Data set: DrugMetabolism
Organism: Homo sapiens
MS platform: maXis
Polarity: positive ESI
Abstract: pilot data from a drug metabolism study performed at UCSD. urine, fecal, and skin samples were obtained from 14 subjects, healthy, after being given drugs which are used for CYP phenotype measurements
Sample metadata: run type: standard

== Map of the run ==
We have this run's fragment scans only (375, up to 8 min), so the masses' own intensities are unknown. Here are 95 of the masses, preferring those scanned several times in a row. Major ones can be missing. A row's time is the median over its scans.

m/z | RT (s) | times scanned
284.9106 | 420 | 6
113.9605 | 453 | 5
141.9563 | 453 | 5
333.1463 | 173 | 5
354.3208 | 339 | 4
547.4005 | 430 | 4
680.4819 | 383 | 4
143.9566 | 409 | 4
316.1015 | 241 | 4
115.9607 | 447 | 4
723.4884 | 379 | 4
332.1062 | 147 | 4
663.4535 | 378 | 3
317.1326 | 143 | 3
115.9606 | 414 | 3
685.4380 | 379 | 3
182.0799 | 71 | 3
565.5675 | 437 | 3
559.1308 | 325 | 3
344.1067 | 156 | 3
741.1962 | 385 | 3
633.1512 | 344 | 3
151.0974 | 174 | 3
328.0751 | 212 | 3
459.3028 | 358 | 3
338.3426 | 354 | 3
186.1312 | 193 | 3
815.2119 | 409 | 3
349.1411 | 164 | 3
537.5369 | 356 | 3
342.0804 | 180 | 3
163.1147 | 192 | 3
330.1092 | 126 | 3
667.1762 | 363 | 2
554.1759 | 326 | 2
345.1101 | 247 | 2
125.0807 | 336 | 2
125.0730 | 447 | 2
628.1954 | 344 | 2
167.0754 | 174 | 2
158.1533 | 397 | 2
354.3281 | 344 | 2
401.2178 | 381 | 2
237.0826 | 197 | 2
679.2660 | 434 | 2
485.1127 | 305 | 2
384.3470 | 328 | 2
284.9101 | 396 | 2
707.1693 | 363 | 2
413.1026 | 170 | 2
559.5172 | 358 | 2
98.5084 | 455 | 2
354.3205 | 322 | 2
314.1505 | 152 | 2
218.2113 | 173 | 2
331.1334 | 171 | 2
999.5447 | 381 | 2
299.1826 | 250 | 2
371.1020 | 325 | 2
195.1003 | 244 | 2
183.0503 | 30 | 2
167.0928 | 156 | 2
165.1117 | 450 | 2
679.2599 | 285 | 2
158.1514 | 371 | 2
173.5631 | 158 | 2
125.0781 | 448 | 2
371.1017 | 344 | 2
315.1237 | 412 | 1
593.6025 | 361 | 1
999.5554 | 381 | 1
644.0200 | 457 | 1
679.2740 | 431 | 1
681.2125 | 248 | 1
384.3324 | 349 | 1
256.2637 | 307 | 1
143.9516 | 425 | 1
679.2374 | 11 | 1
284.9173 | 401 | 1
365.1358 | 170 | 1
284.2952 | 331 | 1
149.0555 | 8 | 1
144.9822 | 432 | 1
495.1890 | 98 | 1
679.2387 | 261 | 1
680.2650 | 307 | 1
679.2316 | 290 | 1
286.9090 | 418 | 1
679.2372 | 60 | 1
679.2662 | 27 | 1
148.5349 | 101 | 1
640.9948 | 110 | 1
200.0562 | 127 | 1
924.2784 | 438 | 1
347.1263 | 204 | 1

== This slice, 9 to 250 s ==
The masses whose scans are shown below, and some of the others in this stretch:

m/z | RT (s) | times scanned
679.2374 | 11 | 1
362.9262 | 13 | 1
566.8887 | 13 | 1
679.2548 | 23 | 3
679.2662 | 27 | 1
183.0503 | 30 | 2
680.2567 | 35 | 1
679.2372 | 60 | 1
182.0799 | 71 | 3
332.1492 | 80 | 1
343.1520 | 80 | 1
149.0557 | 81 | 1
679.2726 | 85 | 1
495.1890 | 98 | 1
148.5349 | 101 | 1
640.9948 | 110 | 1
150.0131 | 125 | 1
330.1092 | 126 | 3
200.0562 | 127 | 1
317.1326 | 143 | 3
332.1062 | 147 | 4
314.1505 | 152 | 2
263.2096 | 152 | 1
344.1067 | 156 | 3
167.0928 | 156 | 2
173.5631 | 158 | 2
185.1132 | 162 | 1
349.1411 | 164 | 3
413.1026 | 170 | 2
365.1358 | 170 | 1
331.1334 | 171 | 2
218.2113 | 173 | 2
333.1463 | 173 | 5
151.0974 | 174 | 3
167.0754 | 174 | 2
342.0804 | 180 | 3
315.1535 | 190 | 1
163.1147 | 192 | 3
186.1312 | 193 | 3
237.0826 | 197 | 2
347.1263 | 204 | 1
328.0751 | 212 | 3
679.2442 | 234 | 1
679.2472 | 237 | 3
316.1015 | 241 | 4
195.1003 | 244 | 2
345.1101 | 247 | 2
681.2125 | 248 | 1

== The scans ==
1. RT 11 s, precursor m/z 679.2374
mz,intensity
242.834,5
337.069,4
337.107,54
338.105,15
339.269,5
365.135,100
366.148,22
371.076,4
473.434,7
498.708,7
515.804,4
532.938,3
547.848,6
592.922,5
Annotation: Candidate ion formulas, none certain: C36H39O13+ 0.24.

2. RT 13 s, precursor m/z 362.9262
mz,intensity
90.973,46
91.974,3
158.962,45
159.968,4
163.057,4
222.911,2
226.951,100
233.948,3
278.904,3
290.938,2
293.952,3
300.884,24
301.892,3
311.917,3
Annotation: Likely salt cluster ion. Confidence 0.80.

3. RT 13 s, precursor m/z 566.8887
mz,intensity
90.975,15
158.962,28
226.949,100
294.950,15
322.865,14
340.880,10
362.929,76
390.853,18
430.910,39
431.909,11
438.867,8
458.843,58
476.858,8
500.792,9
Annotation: Likely salt cluster ion. This scan alone may not settle the call. Confidence 0.74.

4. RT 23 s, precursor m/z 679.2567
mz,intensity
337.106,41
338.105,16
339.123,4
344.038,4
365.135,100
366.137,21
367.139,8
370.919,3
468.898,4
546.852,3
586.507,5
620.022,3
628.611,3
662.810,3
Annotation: Candidate ion formulas, none certain: C33H43O15+ 0.37.

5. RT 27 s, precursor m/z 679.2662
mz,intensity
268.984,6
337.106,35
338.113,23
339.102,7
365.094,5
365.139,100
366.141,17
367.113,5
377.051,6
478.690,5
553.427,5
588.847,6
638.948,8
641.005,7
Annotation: No annotation.

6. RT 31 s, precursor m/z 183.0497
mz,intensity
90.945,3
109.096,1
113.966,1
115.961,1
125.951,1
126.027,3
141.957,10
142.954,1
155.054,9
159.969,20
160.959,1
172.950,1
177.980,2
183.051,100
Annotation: Best ion formula, uncertain: C6H7N4O3+. This scan alone may not settle the call.

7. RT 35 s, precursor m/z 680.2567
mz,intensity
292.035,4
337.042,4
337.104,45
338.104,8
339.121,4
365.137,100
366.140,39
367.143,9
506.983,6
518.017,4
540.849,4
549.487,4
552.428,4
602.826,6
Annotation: Candidate ion formulas, none certain: C32H42NO15+ 0.12.

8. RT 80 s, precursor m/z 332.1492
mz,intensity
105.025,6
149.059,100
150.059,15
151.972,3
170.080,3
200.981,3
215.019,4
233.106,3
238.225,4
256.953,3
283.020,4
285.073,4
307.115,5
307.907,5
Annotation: Best ion formula, uncertain: C18H22NO5+. Confidence 0.66.
Peaks: 149.059 C9H9O2+

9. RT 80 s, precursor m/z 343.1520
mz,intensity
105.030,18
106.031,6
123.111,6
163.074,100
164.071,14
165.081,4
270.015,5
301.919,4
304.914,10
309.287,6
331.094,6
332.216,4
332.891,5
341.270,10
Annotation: Tentatively Di(propylene glycol) dibenzoate, CC(COCC(C)OC(=O)c1ccccc1)OC(=O)c1ccccc1 (C20H22O5, [M+H]+). Confidence 0.53. Likely class: Benzene and substituted derivatives. This scan alone may not settle the call.
Candidates for C20H22O5 [M+H]+, with the chance of each: Di(propylene glycol) dibenzoate, CC(COCC(C)OC(=O)c1ccccc1)OC(=O)c1ccccc1, p=53% | 2-(2-benzoyloxypropoxy)propyl benzoate, CC(COC(=O)c1ccccc1)OCC(C)OC(=O)c1ccccc1, p=18% | 3-(3-benzoyloxypropoxy)propyl benzoate, O=C(OCCCOCCCOC(=O)c1ccccc1)c1ccccc1, p=6% | 2-(1-benzoyloxypropan-2-yloxy)propyl benzoate, CC(COC(=O)c1ccccc1)OC(C)COC(=O)c1ccccc1, p=6% | something else, p=17%
Peaks: 163.074 C10H11O2+

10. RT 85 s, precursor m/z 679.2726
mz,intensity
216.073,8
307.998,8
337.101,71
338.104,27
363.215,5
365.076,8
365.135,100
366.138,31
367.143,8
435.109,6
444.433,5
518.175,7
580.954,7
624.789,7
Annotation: Candidate ion formulas, none certain: C37H43O12+ 0.17.

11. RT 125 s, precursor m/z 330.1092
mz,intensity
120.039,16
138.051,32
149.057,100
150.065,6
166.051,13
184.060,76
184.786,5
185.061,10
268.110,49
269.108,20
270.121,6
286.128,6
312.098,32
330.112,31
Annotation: Mass differences fit H2O to 312.098. Candidate ion formulas, none certain: C11H21N3NaO5S+ 0.11.

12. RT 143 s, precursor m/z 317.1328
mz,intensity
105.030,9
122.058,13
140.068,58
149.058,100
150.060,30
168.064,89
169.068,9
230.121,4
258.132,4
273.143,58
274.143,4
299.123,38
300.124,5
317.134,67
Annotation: Mass differences fit H2O to 299.123, CO2 to 273.143.

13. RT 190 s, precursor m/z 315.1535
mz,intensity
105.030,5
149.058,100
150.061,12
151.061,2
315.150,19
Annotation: Candidate ion formulas, none certain: C14H23N2O6+ 0.12.

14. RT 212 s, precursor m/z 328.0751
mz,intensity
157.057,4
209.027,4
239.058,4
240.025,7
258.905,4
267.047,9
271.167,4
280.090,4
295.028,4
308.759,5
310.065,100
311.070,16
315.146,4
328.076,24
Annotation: Mass differences fit H2O to 310.065. Candidate ion formulas, none certain: C10H15N3NaO8+ 0.60. The first would be C10H15N3O8 as [M+Na]+. Assuming C10H15N3NaO8+: peaks explained: 310.065 C10H13N3NaO7+, 157.057 C4H10N2NaO3+.

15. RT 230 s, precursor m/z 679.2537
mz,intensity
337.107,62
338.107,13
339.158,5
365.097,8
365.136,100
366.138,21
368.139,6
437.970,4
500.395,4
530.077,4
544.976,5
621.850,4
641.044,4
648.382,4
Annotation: Candidate ion formulas, none certain: C40H39O10+ 0.21; C33H43O15+ 0.13.

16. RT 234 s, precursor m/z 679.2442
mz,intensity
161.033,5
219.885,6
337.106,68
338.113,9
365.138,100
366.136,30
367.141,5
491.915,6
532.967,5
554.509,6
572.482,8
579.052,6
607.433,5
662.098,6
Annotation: Candidate ion formulas, none certain: C29H43O18+ 0.36.

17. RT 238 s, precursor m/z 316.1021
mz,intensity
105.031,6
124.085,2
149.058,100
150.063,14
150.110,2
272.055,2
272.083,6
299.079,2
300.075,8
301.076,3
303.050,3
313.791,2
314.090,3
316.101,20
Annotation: No annotation.

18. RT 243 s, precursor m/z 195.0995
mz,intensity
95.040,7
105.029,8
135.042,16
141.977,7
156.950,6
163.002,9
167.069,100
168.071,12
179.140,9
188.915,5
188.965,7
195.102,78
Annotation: C11H15O3+; most likely C11H14O3 as [M+H]+. No structure assigned. This scan alone may not settle the call. Confidence 0.92.
Candidates for C11H14O3 [M+H]+, with the chance of each: Butyl paraben, CCCCOC(=O)c1ccc(O)cc1, p=46% | something else, p=54%
Peaks: 195.102 C11H15O3+ (precursor) | 167.069 C9H11O3+ (loss of C2H4) | 135.042 C8H7O2+ (loss of C3H8O)

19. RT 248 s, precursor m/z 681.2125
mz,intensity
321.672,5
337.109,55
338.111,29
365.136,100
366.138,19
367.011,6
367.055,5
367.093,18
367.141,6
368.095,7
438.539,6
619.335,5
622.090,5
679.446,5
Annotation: Candidate ion formulas, none certain: C30H37N2O16+ 0.09.

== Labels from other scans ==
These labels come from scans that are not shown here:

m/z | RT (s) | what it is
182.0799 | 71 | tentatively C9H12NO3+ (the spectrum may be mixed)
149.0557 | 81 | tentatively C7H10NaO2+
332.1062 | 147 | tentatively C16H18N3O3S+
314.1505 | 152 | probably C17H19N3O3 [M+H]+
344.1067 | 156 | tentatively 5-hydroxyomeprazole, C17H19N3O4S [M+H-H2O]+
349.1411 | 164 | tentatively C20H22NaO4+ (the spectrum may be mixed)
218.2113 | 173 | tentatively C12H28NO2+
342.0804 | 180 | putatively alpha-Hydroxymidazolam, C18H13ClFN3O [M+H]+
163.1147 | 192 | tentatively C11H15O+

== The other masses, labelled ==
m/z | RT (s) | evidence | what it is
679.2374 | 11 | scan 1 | unlabelled
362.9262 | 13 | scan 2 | probably a salt cluster ion
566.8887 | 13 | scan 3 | probably a salt cluster ion
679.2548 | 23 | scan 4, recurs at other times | unlabelled (perhaps background, or a peak's tail)
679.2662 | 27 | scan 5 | unlabelled
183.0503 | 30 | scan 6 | tentatively C6H7N4O3+
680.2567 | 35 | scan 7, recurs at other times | unlabelled (perhaps background, or a peak's tail)
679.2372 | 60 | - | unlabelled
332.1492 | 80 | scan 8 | tentatively C18H22NO5+
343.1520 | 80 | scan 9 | tentatively Di(propylene glycol) dibenzoate, C20H22O5 [M+H]+, usually a lab contaminant
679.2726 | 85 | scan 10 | unlabelled
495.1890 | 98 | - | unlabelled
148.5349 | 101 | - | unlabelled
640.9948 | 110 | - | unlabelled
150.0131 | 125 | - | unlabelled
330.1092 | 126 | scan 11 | unlabelled
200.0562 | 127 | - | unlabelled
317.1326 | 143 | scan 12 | unlabelled
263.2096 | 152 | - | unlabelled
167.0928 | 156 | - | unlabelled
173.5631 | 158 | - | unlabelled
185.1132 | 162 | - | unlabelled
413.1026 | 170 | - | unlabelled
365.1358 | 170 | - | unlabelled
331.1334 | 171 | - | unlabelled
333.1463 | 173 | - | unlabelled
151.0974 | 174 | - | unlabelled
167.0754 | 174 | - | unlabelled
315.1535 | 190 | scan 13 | unlabelled
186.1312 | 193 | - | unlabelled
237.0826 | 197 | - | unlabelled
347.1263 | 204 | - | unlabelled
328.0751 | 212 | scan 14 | unlabelled
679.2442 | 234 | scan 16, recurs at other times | unlabelled (perhaps background, or a peak's tail)
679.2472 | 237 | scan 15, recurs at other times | unlabelled (perhaps background, or a peak's tail)
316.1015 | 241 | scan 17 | unlabelled
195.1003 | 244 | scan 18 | probably C11H14O3 [M+H]+
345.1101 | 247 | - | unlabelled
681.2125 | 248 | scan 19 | unlabelled